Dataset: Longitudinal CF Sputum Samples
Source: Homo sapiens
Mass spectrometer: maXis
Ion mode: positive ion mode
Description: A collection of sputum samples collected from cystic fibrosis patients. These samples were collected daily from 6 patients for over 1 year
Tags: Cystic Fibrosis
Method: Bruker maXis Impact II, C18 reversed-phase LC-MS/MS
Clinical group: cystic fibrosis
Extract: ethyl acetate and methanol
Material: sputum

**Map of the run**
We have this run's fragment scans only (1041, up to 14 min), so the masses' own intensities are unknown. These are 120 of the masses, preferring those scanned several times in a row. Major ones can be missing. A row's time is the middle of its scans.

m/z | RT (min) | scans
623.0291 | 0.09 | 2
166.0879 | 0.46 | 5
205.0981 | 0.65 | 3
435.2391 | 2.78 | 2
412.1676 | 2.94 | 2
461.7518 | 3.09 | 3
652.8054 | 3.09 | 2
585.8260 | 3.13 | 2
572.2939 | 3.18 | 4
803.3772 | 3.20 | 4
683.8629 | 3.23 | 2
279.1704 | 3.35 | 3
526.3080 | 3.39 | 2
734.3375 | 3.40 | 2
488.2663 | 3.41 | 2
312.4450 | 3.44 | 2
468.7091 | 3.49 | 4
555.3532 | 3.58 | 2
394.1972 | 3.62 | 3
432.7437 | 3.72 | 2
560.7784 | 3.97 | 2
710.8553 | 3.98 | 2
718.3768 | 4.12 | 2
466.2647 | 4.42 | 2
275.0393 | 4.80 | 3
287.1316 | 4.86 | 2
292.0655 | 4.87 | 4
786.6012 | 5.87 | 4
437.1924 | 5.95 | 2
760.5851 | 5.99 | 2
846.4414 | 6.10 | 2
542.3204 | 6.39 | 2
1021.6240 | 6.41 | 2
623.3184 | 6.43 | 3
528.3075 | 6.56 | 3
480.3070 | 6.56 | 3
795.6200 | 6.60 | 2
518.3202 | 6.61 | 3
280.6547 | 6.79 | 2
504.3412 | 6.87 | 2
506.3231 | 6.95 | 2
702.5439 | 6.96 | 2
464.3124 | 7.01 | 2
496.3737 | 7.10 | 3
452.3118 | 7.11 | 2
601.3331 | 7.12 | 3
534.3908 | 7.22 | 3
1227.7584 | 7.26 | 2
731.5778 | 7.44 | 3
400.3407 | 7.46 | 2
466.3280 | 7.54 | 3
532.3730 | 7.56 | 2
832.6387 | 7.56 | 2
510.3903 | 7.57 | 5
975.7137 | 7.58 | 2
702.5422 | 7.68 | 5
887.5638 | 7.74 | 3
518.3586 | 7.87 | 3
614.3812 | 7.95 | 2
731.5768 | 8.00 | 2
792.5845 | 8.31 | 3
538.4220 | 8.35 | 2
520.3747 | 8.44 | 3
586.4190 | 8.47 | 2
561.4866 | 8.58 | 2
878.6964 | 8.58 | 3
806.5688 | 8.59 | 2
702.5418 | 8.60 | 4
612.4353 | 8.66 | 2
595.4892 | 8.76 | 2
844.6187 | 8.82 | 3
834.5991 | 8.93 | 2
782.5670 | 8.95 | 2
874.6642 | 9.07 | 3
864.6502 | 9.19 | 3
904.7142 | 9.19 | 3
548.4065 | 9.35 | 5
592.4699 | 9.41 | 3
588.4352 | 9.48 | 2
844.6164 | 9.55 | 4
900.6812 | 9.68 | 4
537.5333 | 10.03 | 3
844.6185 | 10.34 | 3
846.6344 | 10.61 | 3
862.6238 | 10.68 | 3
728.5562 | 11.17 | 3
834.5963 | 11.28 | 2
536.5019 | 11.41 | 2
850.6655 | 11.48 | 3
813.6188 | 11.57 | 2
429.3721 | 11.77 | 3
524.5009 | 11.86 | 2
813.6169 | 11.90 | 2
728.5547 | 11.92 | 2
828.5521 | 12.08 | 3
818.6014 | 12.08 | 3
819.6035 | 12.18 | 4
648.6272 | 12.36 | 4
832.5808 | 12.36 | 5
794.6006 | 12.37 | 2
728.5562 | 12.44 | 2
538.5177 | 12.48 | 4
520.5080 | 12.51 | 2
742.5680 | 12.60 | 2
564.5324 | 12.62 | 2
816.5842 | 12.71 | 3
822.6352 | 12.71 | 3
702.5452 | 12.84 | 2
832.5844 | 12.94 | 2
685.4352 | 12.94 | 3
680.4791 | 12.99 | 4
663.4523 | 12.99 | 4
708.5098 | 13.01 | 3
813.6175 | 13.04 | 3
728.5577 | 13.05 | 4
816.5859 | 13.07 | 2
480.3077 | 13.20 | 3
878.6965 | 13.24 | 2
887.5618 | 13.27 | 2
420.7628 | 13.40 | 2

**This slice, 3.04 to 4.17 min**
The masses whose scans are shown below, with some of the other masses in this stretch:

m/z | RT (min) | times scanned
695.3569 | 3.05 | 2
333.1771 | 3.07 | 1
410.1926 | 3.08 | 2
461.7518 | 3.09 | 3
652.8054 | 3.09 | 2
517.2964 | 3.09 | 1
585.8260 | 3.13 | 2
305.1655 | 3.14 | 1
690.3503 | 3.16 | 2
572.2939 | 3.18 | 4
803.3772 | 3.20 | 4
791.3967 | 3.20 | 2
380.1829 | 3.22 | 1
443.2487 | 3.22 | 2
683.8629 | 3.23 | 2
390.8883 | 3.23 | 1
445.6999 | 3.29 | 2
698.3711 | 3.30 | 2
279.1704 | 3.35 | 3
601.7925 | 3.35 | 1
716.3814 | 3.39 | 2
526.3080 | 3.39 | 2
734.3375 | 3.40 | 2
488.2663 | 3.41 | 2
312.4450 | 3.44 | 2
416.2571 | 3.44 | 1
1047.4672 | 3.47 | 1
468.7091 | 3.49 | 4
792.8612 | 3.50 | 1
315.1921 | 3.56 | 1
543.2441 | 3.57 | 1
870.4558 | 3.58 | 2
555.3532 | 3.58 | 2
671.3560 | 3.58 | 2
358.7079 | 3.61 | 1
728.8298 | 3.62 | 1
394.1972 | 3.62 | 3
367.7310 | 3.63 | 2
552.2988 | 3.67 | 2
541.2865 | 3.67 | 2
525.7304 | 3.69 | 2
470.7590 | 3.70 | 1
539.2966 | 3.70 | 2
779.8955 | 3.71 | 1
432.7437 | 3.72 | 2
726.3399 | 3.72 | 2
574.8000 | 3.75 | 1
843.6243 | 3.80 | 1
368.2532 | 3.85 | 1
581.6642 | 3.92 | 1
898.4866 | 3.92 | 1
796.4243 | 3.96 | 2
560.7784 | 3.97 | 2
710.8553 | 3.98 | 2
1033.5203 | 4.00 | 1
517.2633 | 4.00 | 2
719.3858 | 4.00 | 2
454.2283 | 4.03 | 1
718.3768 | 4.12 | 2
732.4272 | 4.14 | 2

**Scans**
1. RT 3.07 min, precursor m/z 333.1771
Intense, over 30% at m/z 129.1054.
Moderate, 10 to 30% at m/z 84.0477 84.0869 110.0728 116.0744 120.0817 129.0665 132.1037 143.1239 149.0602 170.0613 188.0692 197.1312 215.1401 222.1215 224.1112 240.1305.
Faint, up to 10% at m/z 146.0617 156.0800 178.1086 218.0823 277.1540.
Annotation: Ion formula probably C16H26N2NaO4+. A better scan would help confirm this. Much of the strong signal is not assigned to this ion.

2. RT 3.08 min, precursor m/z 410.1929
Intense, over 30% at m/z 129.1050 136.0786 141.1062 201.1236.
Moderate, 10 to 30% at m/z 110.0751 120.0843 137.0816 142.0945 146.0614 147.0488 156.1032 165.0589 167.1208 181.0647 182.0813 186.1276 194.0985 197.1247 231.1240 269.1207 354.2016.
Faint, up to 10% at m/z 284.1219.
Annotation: Ion formula probably C19H28N3O7+. A better scan would help confirm this.

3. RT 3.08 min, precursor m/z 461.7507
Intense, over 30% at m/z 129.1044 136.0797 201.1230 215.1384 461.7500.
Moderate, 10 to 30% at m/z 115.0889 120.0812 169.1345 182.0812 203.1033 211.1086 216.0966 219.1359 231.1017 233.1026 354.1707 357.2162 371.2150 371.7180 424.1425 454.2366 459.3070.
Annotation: Fragments with one fitting formula: 169.1345 C9H17N2O+, 120.0812 C8H10N+. Commonly read as 120.0812 (phenylalanine immonium), though other structures fit.

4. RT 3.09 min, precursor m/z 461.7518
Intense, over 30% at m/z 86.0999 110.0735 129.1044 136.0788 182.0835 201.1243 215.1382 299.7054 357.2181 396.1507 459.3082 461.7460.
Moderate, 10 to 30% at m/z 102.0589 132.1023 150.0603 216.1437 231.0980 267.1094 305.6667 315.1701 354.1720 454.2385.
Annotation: Fragments with one fitting formula: 132.1023 C6H14NO2+.

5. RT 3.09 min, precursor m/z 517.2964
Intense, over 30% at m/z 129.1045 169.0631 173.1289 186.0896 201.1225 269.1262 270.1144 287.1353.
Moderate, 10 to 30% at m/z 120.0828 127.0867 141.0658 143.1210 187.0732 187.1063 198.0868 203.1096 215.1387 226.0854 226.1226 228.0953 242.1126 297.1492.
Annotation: Ion formula probably C22H41N6O8+.
Ranked candidates for C22H40N6O8 [M+H]+: CC(C)CC(NC(=O)C(NC(=O)C(NC(=O)C(CC(N)=O)NC(=O)C(C)N)C(C)O)C(C)C)C(=O)O, p=20%; none of these, p=80%
Peak formulas, by exact mass: 127.0867 C6H11N2O+; 141.0658 C6H9N2O2+; 169.0631 C10H7N3+•; 173.1289 C8H17N2O2+; 187.0732 C8H7N6+; 198.0868 C8H12N3O3+; 201.1225 C9H17N2O3+; 215.1387 C10H19N2O3+; 226.0854 C14H12NO2+; 226.1226 C15H16NO+; 242.1126 C10H16N3O4+; 270.1144 C19H14N2+•; 287.1353 C11H19N4O5+

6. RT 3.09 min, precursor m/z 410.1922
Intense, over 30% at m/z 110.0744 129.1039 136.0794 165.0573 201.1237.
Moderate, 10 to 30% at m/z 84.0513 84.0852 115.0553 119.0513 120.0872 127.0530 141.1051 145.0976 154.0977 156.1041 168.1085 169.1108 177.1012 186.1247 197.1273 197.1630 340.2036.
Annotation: The ion is C19H28N3O7+. A better scan would help confirm this. Much of the strong signal is not assigned to this ion.

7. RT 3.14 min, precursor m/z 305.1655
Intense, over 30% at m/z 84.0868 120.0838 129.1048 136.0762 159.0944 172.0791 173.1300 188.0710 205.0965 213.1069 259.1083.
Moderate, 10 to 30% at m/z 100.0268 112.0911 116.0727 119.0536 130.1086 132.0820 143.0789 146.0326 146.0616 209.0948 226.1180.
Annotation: Not annotated.

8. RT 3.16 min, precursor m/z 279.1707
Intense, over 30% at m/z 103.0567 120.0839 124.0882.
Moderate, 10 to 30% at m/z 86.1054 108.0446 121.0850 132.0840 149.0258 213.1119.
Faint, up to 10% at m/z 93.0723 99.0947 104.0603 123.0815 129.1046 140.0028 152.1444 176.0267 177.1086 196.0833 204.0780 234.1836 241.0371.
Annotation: C15H23N2O3+; most likely C15H22N2O3 as [M+H]+. No structure assigned. Much of the strong signal is not assigned to this ion.

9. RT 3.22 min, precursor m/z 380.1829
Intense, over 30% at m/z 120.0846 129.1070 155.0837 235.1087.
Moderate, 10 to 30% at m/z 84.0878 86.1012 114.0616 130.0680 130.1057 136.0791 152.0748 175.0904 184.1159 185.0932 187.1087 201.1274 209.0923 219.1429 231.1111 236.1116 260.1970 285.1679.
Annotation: Ion formula probably C18H26N3O6+. A better scan would help confirm this. Much of the strong signal is not assigned to this ion.

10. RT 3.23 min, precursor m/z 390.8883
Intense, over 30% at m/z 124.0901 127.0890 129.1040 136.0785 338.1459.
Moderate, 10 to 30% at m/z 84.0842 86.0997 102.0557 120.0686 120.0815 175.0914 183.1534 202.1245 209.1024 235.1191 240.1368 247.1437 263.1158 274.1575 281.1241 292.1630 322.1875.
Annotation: Fragments with one fitting formula: 120.0815 C8H10N+, 102.0557 C4H8NO2+. Commonly read as 120.0815 (phenylalanine immonium), though other structures fit.

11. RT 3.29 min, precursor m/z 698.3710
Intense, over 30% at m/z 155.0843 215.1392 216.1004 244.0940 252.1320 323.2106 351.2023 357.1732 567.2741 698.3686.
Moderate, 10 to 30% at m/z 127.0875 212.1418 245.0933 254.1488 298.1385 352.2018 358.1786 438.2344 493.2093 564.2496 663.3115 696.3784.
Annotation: Ion formula probably C31H52N7O11+. A better scan would help confirm this.
Peak formulas, by exact mass: 127.0875 C6H11N2O+; 215.1392 C10H19N2O3+; 245.0933 C13H13N2O3+; 352.2018 C21H26N3O2+; 567.2741 C25H39N6O9+; 698.3686 C31H52N7O11+ precursor

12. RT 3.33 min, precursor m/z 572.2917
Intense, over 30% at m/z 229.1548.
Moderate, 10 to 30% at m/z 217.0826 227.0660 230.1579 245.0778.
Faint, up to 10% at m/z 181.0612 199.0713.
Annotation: The ion is C25H42N5O10+.
Peak formulas, by exact mass: 181.0612 C8H9N2O3+; 199.0713 C8H11N2O4+; 217.0826 C8H13N2O5+; 227.0660 C9H11N2O5+; 229.1548 C11H21N2O3+; 245.0778 C9H13N2O6+

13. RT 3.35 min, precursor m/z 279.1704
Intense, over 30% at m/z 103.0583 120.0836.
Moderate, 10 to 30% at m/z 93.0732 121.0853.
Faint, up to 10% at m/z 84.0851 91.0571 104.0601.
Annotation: The ion is C15H23N2O3+. A better scan would help confirm this. Much of the strong signal is not assigned to this ion.

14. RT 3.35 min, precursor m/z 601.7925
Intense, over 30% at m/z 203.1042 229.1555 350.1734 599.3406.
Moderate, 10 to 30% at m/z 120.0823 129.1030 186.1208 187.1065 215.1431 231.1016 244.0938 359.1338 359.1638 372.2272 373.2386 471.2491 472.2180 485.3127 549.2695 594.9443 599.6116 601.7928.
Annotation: Fragments with one fitting formula: 129.1030 C6H13N2O+.

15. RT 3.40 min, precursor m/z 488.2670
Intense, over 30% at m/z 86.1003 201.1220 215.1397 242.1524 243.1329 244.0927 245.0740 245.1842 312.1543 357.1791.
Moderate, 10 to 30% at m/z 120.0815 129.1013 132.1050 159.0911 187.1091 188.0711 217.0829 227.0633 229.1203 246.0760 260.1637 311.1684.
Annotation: C21H38N5O8+; most likely C21H37N5O8 as [M+H]+. No structure assigned.
Peak formulas, by exact mass: 120.0815 C8H10N+; 129.1013 C6H13N2O+; 159.0911 C10H11N2+; 188.0711 C11H10NO2+; 215.1397 C10H19N2O3+; 217.0829 C8H13N2O5+; 229.1203 C13H15N3O+•; 244.0927 C9H14N3O5+; 245.0740 C4H13N4O8+; 260.1637 C16H22NO2+; 312.1543 C14H22N3O5+

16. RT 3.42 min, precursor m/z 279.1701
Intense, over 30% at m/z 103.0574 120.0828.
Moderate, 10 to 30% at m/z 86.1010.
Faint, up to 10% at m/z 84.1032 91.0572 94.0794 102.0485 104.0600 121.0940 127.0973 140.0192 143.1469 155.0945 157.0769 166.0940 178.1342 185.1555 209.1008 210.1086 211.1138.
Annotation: The ion is C15H23N2O3+. A better scan would help confirm this. Much of the strong signal is not assigned to this ion.

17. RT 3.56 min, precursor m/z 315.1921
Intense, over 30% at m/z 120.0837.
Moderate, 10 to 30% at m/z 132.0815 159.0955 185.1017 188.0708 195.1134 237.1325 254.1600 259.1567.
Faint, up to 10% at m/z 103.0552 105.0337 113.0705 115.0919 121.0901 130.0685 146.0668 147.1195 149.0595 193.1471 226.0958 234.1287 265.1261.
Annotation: Fragments with one fitting formula: 113.0705 C5H9N2O+, 103.0552 C8H7+.

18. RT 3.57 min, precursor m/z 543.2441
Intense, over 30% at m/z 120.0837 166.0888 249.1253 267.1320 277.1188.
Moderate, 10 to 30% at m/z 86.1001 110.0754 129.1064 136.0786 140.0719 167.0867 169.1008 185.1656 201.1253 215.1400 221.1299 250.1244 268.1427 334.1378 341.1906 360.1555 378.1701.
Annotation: C27H35N4O8+; most likely C27H34N4O8 as [M+H]+. No structure assigned.
Ranked candidates for C27H34N4O8 [M+H]+: CC(O)C(NC(=O)C(CCC(=O)O)NC(=O)C(N)Cc1ccccc1)C(=O)NC(Cc1ccccc1)C(=O)O (in silico), p=16%; none of these, p=84%
Peak formulas, by exact mass: 169.1008 C13H13+; 185.1656 C10H21N2O+; 201.1253 C12H15N3+•; 215.1400 C10H19N2O3+; 221.1299 C12H17N2O2+; 249.1253 C16H15N3+•; 268.1427 C13H20N2O4+•; 277.1188 C14H17N2O4+; 360.1555 C18H22N3O5+; 378.1701 C23H24NO4+

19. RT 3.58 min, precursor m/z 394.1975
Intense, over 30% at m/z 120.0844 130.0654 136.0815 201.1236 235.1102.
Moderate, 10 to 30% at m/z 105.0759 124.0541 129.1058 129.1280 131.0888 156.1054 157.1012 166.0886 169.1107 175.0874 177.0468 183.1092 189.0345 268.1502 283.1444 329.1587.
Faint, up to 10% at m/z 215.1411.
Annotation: Ion formula probably C19H28N3O6+. A better scan would help confirm this.

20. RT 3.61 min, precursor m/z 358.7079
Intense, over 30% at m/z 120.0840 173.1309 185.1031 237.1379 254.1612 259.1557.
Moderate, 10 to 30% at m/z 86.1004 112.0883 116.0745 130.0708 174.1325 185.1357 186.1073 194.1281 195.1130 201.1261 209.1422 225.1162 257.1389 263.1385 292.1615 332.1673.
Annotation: Unassigned.

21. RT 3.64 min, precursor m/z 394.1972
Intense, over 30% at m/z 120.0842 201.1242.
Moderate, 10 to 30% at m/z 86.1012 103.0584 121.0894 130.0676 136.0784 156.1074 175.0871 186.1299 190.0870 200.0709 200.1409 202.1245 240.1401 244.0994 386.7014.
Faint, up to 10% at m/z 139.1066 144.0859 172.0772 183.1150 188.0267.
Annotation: The ion is C19H28N3O6+. A better scan would help confirm this. Much of the strong signal is not assigned to this ion.

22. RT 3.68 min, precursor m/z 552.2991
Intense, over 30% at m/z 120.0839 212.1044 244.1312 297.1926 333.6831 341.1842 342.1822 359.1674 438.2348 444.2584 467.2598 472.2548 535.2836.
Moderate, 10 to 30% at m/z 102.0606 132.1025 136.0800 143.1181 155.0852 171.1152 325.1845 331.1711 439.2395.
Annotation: Fragments with one fitting formula: 155.0852 C12H11+, 143.1181 C7H15N2O+, 132.1025 C6H14NO2+.

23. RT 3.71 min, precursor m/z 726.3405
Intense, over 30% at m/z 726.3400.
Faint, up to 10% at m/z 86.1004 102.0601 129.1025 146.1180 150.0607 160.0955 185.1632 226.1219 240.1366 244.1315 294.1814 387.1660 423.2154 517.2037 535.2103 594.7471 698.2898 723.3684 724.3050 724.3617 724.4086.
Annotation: Fragments with one fitting formula: 146.1180 C7H16NO2+, 129.1025 C6H13N2O+.

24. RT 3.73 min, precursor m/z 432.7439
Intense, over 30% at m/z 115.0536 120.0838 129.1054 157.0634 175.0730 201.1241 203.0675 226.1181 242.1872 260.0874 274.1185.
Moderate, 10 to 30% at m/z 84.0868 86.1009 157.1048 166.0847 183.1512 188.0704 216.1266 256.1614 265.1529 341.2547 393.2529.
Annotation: Fragments with one fitting formula: 115.0536 C9H7+.

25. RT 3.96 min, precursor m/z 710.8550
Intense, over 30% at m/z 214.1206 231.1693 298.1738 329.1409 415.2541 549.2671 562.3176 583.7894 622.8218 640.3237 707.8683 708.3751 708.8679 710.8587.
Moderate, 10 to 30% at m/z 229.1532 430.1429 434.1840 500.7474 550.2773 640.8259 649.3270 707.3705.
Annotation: Ion formula probably C18H9BrNaO24+. Much of the strong signal is not assigned to this ion.

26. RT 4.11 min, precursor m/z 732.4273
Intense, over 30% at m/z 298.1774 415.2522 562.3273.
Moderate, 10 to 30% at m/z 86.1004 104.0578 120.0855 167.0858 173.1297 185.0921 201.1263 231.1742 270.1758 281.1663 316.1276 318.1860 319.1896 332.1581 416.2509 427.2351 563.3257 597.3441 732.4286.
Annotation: C36H58N7O9+; most likely C36H57N7O9 as [M+H]+. No structure assigned. A better scan would help confirm this.
Peak formulas, by exact mass: 167.0858 C13H11+; 185.0921 C8H13N2O3+; 231.1742 C16H23O+; 270.1758 C8H24N5O5+; 281.1663 C18H21N2O+; 318.1860 C22H24NO+; 415.2522 C14H35N6O8+; 416.2509 C18H34N5O6+; 562.3273 C33H44N3O5+; 732.4286 C36H58N7O9+ precursor

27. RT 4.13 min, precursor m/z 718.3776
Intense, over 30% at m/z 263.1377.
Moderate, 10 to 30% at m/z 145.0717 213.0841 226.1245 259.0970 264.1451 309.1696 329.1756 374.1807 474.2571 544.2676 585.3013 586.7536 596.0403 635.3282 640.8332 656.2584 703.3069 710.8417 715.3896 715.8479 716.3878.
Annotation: Ion formula probably C34H52N7O10+. A better scan would help confirm this.
Peak formulas, by exact mass: 145.0717 C4H9N4O2+; 585.3013 C29H41N6O7+; 635.3282 C31H47N4O10+

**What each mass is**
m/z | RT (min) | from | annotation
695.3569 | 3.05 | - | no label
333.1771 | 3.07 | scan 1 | tentatively C16H26N2NaO4+ (the spectrum may be mixed)
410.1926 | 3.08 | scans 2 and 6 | tentatively C19H28N3O7+
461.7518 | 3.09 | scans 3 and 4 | no label
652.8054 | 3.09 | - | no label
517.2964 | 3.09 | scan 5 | tentatively C22H41N6O8+
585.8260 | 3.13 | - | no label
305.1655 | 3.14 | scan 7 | no label
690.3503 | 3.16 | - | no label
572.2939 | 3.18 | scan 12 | C25H42N5O10+
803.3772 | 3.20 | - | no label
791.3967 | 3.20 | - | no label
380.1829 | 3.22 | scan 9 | tentatively C18H26N3O6+ (the spectrum may be mixed)
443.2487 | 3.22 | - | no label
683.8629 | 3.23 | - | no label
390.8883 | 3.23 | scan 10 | no label
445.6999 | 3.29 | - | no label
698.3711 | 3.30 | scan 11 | tentatively C31H52N7O11+
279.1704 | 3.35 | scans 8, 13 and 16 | probably C15H22N2O3 [M+H]+ (the spectrum may be mixed)
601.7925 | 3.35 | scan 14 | no label
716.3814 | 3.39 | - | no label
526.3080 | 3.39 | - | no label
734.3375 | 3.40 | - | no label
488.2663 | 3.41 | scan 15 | probably C21H37N5O8 [M+H]+
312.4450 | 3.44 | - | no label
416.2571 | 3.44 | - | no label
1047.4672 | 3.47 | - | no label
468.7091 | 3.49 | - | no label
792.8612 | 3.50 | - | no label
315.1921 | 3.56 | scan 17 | no label
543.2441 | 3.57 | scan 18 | probably C27H34N4O8 [M+H]+
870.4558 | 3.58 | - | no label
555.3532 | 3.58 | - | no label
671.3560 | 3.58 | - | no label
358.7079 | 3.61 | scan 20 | no label
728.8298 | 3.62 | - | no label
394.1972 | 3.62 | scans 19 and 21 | tentatively C19H28N3O6+
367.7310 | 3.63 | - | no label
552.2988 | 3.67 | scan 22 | no label
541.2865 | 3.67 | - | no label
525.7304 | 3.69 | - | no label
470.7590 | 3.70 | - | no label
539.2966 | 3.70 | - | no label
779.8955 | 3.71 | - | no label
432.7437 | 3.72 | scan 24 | no label
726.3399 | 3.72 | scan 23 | no label
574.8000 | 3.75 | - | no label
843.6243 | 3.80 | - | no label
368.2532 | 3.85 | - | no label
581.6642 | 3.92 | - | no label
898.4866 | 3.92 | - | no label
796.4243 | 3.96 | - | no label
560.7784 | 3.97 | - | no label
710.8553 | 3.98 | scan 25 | tentatively C18H9BrNaO24+ (the spectrum may be mixed)
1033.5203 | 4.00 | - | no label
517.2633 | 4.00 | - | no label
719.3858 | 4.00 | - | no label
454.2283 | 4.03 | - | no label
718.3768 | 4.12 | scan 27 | tentatively C34H52N7O10+
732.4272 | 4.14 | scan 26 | probably C36H57N7O9 [M+H]+